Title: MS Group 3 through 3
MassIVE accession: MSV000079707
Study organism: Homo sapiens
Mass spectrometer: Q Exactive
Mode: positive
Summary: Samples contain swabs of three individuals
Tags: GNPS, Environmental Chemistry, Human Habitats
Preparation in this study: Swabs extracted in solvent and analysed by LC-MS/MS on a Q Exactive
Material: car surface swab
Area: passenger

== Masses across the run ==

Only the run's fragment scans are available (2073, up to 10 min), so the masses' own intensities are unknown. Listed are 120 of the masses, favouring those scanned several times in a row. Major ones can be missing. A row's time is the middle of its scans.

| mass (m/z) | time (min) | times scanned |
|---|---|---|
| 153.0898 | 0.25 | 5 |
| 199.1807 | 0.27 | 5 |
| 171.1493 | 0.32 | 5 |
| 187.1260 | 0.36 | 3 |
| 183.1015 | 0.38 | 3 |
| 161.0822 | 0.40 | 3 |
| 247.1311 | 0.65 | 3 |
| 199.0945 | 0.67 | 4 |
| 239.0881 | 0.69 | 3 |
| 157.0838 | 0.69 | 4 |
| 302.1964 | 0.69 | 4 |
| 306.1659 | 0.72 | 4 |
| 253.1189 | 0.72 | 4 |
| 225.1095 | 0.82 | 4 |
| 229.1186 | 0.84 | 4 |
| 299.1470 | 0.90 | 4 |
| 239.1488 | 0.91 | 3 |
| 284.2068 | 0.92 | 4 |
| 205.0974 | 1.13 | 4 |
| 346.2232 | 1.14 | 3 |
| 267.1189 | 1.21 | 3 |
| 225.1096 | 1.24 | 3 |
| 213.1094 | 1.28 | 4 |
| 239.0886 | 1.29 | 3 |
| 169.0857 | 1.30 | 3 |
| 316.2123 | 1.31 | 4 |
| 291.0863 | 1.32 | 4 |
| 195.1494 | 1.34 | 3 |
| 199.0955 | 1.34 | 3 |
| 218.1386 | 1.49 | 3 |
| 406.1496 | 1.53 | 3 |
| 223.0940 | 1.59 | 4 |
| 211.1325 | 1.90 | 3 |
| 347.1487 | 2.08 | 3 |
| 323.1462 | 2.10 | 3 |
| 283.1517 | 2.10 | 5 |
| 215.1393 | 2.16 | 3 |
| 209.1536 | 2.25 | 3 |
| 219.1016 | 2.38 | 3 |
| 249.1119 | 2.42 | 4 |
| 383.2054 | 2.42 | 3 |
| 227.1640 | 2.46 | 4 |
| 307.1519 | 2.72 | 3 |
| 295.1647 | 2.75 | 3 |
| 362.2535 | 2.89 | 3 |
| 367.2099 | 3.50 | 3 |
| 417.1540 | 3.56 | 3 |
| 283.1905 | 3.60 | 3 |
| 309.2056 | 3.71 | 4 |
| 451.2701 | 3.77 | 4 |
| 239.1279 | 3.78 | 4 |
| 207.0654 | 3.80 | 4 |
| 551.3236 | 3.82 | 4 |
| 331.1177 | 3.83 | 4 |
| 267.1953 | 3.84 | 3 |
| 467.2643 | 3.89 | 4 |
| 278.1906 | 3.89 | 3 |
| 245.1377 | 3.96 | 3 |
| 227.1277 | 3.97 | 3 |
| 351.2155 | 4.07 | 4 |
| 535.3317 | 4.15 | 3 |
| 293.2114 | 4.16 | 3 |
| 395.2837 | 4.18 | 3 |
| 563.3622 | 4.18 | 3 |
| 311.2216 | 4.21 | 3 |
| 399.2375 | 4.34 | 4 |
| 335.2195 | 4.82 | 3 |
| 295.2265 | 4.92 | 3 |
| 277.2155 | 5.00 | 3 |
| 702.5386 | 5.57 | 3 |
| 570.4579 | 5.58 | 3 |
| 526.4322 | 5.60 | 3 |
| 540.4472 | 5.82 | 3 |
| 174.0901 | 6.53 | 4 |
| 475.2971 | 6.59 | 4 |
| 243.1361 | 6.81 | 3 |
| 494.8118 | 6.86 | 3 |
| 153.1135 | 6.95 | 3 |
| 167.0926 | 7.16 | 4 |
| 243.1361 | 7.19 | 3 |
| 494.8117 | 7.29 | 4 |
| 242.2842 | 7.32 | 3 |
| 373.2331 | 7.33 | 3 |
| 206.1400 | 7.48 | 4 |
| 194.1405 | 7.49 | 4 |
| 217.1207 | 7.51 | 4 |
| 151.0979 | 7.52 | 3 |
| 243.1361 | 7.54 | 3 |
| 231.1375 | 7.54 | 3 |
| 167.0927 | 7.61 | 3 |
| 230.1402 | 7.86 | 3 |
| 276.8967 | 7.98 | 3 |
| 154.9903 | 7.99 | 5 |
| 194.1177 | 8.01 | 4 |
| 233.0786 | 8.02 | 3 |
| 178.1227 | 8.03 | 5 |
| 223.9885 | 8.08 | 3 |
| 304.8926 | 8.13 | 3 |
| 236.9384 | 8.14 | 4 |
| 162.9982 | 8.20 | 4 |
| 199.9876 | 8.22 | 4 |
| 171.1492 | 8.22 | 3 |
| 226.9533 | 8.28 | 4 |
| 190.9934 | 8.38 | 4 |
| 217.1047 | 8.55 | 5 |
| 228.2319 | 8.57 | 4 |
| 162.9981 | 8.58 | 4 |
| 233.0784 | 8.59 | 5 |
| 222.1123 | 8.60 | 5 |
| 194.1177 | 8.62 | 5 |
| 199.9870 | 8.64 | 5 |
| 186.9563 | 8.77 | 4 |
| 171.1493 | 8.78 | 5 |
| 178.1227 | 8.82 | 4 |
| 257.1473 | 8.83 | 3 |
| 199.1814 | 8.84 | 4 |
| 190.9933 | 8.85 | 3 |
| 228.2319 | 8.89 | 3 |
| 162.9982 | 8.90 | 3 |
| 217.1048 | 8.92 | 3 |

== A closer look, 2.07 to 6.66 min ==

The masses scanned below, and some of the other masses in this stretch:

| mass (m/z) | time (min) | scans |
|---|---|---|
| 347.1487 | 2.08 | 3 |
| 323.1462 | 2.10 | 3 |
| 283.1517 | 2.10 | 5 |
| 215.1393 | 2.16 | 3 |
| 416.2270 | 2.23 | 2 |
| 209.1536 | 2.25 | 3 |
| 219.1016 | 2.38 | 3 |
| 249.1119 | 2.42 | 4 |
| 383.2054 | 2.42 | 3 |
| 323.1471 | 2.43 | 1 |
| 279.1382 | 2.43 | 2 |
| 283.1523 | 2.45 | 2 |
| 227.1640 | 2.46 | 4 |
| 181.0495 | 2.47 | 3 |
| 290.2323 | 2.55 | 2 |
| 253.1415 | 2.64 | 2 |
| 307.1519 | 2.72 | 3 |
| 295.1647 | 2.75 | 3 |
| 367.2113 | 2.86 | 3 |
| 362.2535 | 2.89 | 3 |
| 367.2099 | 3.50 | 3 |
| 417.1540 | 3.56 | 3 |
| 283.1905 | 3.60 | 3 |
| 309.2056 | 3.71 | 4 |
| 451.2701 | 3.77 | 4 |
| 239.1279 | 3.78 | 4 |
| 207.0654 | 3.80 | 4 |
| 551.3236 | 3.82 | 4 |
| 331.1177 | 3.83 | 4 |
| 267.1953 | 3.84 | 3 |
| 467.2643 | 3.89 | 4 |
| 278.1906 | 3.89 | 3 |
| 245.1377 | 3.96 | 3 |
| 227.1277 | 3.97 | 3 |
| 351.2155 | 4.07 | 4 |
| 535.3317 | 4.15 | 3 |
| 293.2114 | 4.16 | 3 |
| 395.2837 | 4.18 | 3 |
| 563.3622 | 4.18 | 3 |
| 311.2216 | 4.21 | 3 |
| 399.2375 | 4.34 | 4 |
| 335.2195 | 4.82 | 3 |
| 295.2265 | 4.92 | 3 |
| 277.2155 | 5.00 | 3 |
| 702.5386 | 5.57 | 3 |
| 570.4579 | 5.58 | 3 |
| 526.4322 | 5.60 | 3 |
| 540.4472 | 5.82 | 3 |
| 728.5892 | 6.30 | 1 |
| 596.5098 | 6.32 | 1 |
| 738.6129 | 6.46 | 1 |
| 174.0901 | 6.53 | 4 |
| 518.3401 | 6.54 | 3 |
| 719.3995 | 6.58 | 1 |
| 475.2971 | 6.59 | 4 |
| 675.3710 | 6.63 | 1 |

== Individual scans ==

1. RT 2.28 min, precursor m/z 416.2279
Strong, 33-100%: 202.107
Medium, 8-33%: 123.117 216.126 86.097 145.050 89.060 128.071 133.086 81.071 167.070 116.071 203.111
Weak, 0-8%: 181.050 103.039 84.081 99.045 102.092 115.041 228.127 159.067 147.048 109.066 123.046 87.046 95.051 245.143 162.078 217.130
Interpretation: C20H34NO8+; most likely C20H33NO8 as [M+H]+. No structure assigned. This scan alone may not settle the call. (p = 0.88).
Assigned peaks: 202.107: C9H16NO4+ | 181.050: C9H9O4+ | 167.070: C9H11O3+ | 145.050: C6H9O4+ | 133.086: C6H13O3+ | 128.071: C6H10NO2+ | 123.117: C9H15+ | 116.071: C5H10NO2+ | 103.039: C4H7O3+ | 102.092: C5H12NO+ | 99.045: C5H7O2+ | 89.060: C4H9O2+ | 86.097: C5H12N+ | 84.081: C5H10N+ | 81.071: C6H9+

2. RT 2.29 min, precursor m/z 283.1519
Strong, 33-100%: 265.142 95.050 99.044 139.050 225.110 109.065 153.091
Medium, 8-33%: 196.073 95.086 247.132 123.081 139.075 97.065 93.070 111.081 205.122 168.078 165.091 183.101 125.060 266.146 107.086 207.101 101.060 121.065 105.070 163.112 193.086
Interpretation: Neutral losses: H2O to 265.142. Small ions: 111.081 C7H11O+, 107.086 C8H11+, 105.070 C8H9+, 101.060 C5H9O2+, 99.044 C5H7O2+, 97.065 C6H9O+, 95.086 C7H11+, 93.070 C7H9+. Formula candidates: C13H24NaO5+, score 0.12. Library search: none.

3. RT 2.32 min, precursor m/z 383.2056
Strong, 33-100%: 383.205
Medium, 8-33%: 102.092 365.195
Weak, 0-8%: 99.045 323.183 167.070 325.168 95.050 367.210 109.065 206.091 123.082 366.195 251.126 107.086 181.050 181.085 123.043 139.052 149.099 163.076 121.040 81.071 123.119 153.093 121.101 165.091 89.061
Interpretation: Neutral losses: H2O to 365.195. Small ions: 121.101 C9H13+, 109.065 C7H9O+, 107.086 C8H11+, 102.092 C5H12NO+, 99.045 C5H7O2+, 95.050 C6H7O+, 81.071 C6H9+. Formula candidates: C14H32N4O6P+, score 0.14. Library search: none.

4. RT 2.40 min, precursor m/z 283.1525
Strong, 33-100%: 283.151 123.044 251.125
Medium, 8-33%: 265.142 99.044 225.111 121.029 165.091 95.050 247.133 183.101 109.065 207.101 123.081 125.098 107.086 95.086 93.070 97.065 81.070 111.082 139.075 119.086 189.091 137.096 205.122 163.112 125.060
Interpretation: Ion formula probably C13H24NaO5+. This scan alone may not settle the call. (p = 0.75).
Assigned peaks: 283.151: C13H24NaO5+ (precursor) | 265.142: C13H22NaO4+ loss of H2O | 251.125: C12H20NaO4+ loss of CH4O | 205.122: C13H17O2+ | 183.101: C10H15O3+ | 165.091: C10H13O2+ | 163.112: C11H15O+ | 139.075: C8H11O2+ | 137.096: C9H13O+ | 125.060: C7H9O2+ | 123.044: C7H7O2+ | 121.029: C7H5O2+ | 119.086: C9H11+ | 109.065: C7H9O+ | 107.086: C8H11+ | 99.044: C5H7O2+ | 97.065: C6H9O+ | 95.086: C7H11+ | 95.050: C6H7O+ | 93.070: C7H9+ | 81.070: C6H9+

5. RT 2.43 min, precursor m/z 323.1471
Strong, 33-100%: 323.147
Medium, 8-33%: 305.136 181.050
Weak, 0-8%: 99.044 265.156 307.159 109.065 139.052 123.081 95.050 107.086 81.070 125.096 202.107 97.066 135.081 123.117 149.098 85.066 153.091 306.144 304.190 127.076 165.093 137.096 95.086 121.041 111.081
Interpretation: C15H24NaO6+; most likely C15H24O6 as [M+Na]+. No structure assigned. (p = 0.83).
Assigned peaks: 323.147: C15H24NaO6+ (precursor) | 306.144: C15H23NaO5+• | 305.136: C15H22NaO5+ loss of H2O | 181.050: C9H9O4+ | 153.091: C9H13O2+ | 137.096: C9H13O+ | 127.076: C7H11O2+ | 123.117: C9H15+ | 111.081: C7H11O+ | 109.065: C7H9O+ | 107.086: C8H11+ | 99.044: C5H7O2+ | 95.086: C7H11+ | 95.050: C6H7O+ | 81.070: C6H9+

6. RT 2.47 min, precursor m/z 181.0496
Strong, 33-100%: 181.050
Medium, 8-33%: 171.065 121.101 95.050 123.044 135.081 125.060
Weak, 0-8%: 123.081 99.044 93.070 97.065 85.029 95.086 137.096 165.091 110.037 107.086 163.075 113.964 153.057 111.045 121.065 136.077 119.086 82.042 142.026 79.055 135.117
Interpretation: Composition C9H9O4+; not identified further.

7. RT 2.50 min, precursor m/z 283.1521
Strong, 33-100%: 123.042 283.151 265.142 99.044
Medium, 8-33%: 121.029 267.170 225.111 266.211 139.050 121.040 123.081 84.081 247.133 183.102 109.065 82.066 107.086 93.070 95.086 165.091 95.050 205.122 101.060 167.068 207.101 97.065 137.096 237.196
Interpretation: Neutral losses: H2O to 265.142, 2 H2O to 247.133. Small ions: 107.086 C8H11+, 101.060 C5H9O2+, 99.044 C5H7O2+, 97.065 C6H9O+, 95.086 C7H11+, 93.070 C7H9+, 84.081 C5H10N+, 82.066 C5H8N+. No formula scored well. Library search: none.

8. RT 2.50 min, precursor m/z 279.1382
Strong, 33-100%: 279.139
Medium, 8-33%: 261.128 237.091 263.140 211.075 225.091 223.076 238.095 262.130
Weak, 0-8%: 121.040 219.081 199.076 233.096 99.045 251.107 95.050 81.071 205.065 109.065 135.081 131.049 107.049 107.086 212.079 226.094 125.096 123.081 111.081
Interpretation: C19H19O2+; most likely C19H18O2 as [M+H]+. No structure assigned. (p = 0.88).
Assigned peaks: 279.139: C19H19O2+ (precursor) | 261.128: C19H17O+ loss of H2O | 251.107: C17H15O2+ loss of C2H4 | 237.091: C16H13O2+ loss of C3H6 | 233.096: C17H13O+ loss of C2H6O | 225.091: C15H13O2+ loss of C4H6 | 223.076: C15H11O2+ loss of C4H8 | 219.081: C16H11O+ loss of C3H8O | 211.075: C14H11O2+ loss of C5H8 | 205.065: C15H9O+ loss of C4H10O | 199.076: C13H11O2+ loss of C6H8 | 131.049: C9H7O+ | 111.081: C7H11O+ | 109.065: C7H9O+ | 107.086: C8H11+ | 107.049: C7H7O+ | 99.045: C5H7O2+ | 95.050: C6H7O+ | 81.071: C6H9+
Structure candidates for C19H18O2 [M+H]+, most likely first: 0.25 Oc1ccc2cc1-c1cc(ccc1O)CCC=CC=CC2 | 0.75 none of these

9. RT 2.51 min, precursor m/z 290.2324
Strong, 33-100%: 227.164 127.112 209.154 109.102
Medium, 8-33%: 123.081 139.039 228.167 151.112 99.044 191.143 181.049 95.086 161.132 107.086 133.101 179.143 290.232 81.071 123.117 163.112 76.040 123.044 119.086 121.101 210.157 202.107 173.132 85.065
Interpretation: C15H32NO4+; most likely C15H28O4 as [M+NH4]+. No structure assigned. (p = 0.85).
Assigned peaks: 290.232: C15H32NO4+ (precursor) | 227.164: C13H23O3+ | 209.154: C13H21O2+ | 191.143: C13H19O+ | 179.143: C12H19O+ | 173.132: C13H17+ | 161.132: C12H17+ | 151.112: C10H15O+ | 133.101: C10H13+ | 127.112: C8H15O+ | 123.117: C9H15+ | 123.044: C7H7O2+ | 121.101: C9H13+ | 119.086: C9H11+ | 109.102: C8H13+ | 107.086: C8H11+ | 99.044: C5H7O2+ | 95.086: C7H11+ | 85.065: C5H9O+ | 81.071: C6H9+

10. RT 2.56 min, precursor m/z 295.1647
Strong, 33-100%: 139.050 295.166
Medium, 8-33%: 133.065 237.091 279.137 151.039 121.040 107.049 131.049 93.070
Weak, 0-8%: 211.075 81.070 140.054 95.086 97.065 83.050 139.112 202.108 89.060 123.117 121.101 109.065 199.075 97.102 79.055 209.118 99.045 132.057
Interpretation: Ion formula probably C15H23N2O4+. This scan alone may not settle the call. (p = 0.70).
Assigned peaks: 295.166: C15H23N2O4+ (precursor) | 209.118: C12H17O3+ loss of C3H6N2O | 202.108: C9H16NO4+ loss of C6H7N | 199.075: C13H11O2+ | 151.039: C8H7O3+ | 139.112: C9H15O+ | 139.050: C6H7N2O2+ | 133.065: C9H9O+ | 131.049: C9H7O+ | 123.117: C9H15+ | 121.101: C9H13+ | 121.040: C6H5N2O+ | 109.065: C7H9O+ | 107.049: C7H7O+ | 99.045: C5H7O2+ | 97.102: C7H13+ | 97.065: C6H9O+ | 95.086: C7H11+ | 93.070: C7H9+ | 83.050: C5H7O+ | 81.070: C6H9+ | 79.055: C6H7+

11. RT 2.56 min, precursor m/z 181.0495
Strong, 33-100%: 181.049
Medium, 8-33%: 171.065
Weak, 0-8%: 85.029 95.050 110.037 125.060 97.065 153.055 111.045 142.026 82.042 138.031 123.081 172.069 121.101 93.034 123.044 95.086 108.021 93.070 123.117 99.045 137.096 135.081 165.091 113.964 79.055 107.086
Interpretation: Tentatively Syringic acid, COc1cc(C(=O)O)cc(OC)c1O (C9H10O5, [M+H-H2O]+). (p = 0.57).
Assigned peaks: 181.049: C9H9O4+ (precursor) | 153.055: C8H9O3+ loss of CO | 142.026: C6H6O4+• | 138.031: C7H6O3+• | 125.060: C7H9O2+ loss of C2O2 | 123.044: C7H7O2+ loss of C2H2O2 | 111.045: C6H7O2+ loss of C3H2O2 | 110.037: C6H6O2+• | 99.045: C5H7O2+ loss of C4H2O2 | 97.065: C6H9O+ loss of C3O3 | 95.050: C6H7O+ loss of C3H2O3 | 93.070: C7H9+ loss of C2O4 | 93.034: C6H5O+ loss of C3H4O3 | 85.029: C4H5O2+ loss of C5H4O2 | 79.055: C6H7+
Structure candidates for C9H10O5 [M+H-H2O]+, most likely first: 0.57 Syringic acid, COc1cc(C(=O)O)cc(OC)c1O | 0.04 3-Hydroxy-4,5-dimethoxybenzoic acid, COc1cc(C(=O)O)cc(O)c1OC | 0.39 none of these

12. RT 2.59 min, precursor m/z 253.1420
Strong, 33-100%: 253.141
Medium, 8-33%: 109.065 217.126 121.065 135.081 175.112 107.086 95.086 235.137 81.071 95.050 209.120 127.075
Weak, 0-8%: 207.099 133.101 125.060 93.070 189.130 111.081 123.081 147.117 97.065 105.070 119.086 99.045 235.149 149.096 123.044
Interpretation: The ion at 127.075 would be the monomer if this is a proton-bound dimer. Neutral losses: C2H6O to 207.099. Small ions: 149.096 C10H13O+, 147.117 C11H15+, 133.101 C10H13+, 127.075 C7H11O2+, 125.060 C7H9O2+, 123.044 C7H7O2+, 121.065 C8H9O+, 119.086 C9H11+, 111.081 C7H11O+, 109.065 C7H9O+, 107.086 C8H11+, 105.070 C8H9+, 99.045 C5H7O2+, 97.065 C6H9O+, 95.086 C7H11+, 95.050 C6H7O+, 93.070 C7H9+, 81.071 C6H9+. No formula scored well. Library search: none.

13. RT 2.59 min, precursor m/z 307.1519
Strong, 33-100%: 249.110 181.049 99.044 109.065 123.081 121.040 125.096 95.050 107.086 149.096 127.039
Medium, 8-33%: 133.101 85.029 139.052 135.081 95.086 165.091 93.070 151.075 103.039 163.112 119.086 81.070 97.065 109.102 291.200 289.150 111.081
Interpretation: Small ions: 149.096 C10H13O+, 133.101 C10H13+, 127.039 C6H7O3+, 119.086 C9H11+, 111.081 C7H11O+, 109.102 C8H13+, 109.065 C7H9O+, 107.086 C8H11+, 103.039 C4H7O3+, 99.044 C5H7O2+, 97.065 C6H9O+, 95.086 C7H11+, 95.050 C6H7O+, 93.070 C7H9+, 85.029 C4H5O2+, 81.070 C6H9+. No formula scored well. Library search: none.

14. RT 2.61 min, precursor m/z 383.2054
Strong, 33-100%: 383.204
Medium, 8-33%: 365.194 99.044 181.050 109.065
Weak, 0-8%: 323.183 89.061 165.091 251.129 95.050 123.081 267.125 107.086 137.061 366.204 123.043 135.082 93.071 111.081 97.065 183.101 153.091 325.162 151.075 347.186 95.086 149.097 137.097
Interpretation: Ion formula probably C18H32NaO7+. (p = 0.57).
Assigned peaks: 383.204: C18H32NaO7+ (precursor) | 365.194: C18H30NaO6+ loss of H2O | 325.162: C15H26NaO6+ loss of C3H6O | 323.183: C16H28NaO5+ loss of C2H4O2 | 183.101: C10H15O3+ | 181.050: C9H9O4+ | 165.091: C10H13O2+ | 153.091: C9H13O2+ | 151.075: C9H11O2+ | 149.097: C10H13O+ | 137.097: C9H13O+ | 123.043: C7H7O2+ | 111.081: C7H11O+ | 109.065: C7H9O+ | 107.086: C8H11+ | 99.044: C5H7O2+ | 97.065: C6H9O+ | 95.086: C7H11+ | 95.050: C6H7O+

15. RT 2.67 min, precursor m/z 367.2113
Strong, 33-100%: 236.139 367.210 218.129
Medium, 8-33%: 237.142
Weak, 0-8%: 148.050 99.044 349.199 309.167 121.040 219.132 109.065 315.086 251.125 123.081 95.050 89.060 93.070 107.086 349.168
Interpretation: Ion formula probably C20H31O6+. This scan alone may not settle the call.

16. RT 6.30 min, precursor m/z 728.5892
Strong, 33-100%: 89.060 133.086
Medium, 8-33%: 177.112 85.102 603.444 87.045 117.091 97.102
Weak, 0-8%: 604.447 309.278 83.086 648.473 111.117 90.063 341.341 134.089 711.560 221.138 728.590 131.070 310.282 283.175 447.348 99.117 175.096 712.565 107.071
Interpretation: Tentatively CCCCCCCCCCCCCCCCCCOCCOCCOCCOCCOCCOCCOCCOCCOCCOCCO or a related isomer (C38H78O11, [M+NH4]+). (p = 0.52). Class: Organooxygen compounds.
Assigned peaks: 728.590: C38H82NO11+ (precursor) | 341.341: C22H45O2+ | 309.278: C20H37O2+ | 117.091: C6H13O2+ | 111.117: C8H15+ | 97.102: C7H13+ | 87.045: C4H7O2+ | 85.102: C6H13+ | 83.086: C6H11+

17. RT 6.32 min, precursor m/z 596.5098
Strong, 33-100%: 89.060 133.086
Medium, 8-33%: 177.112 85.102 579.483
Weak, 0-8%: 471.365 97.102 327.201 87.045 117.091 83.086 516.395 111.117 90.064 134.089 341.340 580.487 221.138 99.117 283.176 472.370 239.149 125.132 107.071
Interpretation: Tentatively CCCCCCCCCCCCCCCCCCOCCOCCOCCOCCOCCOCCOCCO or a related isomer (C32H66O8, [M+NH4]+). (p = 0.56).
Assigned peaks: 579.483: C32H67O8+ loss of NH3 | 327.201: C14H31O8+ | 117.091: C6H13O2+ | 111.117: C8H15+ | 97.102: C7H13+ | 87.045: C4H7O2+ | 85.102: C6H13+ | 83.086: C6H11+

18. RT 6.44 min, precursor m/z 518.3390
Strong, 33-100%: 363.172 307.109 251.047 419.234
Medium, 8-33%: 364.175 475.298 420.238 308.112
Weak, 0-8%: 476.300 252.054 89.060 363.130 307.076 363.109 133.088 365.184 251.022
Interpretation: Ion formula probably C30H49NO4P+. (p = 0.70).
Assigned peaks: 475.298: C28H44O4P+ loss of C2H5N | 419.234: C24H36O4P+ loss of C6H13N | 363.172: C20H28O4P+ | 307.109: C16H20O4P+ | 251.047: C12H12O4P+

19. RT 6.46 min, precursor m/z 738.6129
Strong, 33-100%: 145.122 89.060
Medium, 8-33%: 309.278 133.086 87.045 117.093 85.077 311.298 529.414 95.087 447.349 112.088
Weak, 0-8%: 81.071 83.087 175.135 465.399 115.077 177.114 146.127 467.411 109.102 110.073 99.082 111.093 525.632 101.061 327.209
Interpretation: Small ions: 145.122 C8H17O2+, 133.086 C6H13O3+, 89.060 C4H9O2+. No formula scored well. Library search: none.

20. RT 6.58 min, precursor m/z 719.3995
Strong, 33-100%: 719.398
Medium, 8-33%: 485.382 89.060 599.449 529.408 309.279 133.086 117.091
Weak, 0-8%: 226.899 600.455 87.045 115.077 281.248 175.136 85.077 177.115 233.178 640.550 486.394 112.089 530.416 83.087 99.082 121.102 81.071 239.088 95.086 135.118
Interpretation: Small ions: 133.086 C6H13O3+, 117.091 C6H13O2+, 89.060 C4H9O2+, 87.045 C4H7O2+, 81.071 C6H9+. No formula scored well. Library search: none.

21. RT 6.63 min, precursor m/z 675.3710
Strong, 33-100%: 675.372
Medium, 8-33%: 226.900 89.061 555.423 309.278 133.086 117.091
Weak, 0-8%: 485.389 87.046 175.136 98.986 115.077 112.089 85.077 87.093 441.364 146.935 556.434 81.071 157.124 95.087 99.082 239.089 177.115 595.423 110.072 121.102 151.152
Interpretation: Small ions: 133.086 C6H13O3+, 117.091 C6H13O2+. No formula scored well. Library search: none.

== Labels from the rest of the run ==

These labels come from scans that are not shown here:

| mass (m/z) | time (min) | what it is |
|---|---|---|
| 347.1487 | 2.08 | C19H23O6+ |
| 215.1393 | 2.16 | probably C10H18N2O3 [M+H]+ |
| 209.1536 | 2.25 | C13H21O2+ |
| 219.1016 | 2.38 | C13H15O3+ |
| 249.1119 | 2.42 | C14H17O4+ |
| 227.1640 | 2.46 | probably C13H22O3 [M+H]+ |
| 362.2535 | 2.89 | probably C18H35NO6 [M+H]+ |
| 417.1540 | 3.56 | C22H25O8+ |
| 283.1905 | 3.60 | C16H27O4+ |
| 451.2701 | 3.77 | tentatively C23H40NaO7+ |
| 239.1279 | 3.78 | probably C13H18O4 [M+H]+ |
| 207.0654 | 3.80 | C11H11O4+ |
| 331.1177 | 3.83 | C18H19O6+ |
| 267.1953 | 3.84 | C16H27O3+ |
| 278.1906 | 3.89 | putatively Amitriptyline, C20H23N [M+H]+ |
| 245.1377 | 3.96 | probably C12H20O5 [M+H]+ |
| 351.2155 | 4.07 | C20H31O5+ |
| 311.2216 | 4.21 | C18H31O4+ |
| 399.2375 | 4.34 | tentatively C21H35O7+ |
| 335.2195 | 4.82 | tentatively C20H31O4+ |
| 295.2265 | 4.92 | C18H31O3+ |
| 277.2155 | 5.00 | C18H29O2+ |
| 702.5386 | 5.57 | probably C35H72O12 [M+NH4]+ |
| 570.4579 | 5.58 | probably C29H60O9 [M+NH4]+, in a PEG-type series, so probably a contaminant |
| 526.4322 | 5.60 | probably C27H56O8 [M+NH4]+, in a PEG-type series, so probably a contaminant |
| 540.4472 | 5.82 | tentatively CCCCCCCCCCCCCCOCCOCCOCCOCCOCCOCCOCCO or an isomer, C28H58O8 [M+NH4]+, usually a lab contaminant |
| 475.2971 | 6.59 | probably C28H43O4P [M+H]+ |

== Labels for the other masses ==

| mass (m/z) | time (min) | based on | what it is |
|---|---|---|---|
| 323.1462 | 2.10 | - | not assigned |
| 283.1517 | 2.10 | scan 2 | not assigned |
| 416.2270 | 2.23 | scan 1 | probably C20H33NO8 [M+H]+ |
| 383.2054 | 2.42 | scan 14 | tentatively C18H32NaO7+ |
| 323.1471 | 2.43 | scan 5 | probably C15H24O6 [M+Na]+ |
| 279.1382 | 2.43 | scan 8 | probably C19H18O2 [M+H]+ |
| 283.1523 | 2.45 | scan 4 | tentatively C13H24NaO5+ |
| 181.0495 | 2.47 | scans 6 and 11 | tentatively Syringic acid, C9H10O5 [M+H-H2O]+ |
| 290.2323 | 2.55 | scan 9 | probably C15H28O4 [M+NH4]+ |
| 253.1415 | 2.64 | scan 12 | not assigned |
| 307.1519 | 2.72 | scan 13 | not assigned |
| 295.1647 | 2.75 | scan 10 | tentatively C15H23N2O4+ |
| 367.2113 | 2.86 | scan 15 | tentatively C20H31O6+ |
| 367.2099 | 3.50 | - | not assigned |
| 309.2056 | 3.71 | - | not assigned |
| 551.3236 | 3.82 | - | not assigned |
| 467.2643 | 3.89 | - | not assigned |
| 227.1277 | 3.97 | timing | probably [M+H-H2O]+ of the molecule that gives 245.1377 (C12H20O5) |
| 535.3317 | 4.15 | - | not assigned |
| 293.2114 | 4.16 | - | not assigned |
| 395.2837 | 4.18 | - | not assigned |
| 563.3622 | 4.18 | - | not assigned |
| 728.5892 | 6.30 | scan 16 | tentatively CCCCCCCCCCCCCCCCCCOCCOCCOCCOCCOCCOCCOCCOCCOCCOCCO or an isomer, C38H78O11 [M+NH4]+, usually a lab contaminant |
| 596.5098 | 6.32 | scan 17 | tentatively CCCCCCCCCCCCCCCCCCOCCOCCOCCOCCOCCOCCOCCO or an isomer, C32H66O8 [M+NH4]+, usually a lab contaminant |
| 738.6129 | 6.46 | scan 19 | not assigned |
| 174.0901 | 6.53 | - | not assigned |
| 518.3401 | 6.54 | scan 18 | tentatively C30H49NO4P+ |
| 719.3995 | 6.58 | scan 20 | not assigned |
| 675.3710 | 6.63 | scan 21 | not assigned |

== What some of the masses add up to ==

- At 3.96 min, 2 masses probably come from one molecule, C12H20O5: 245.1377 [M+H]+ and 227.1277 [M+H-H2O]+.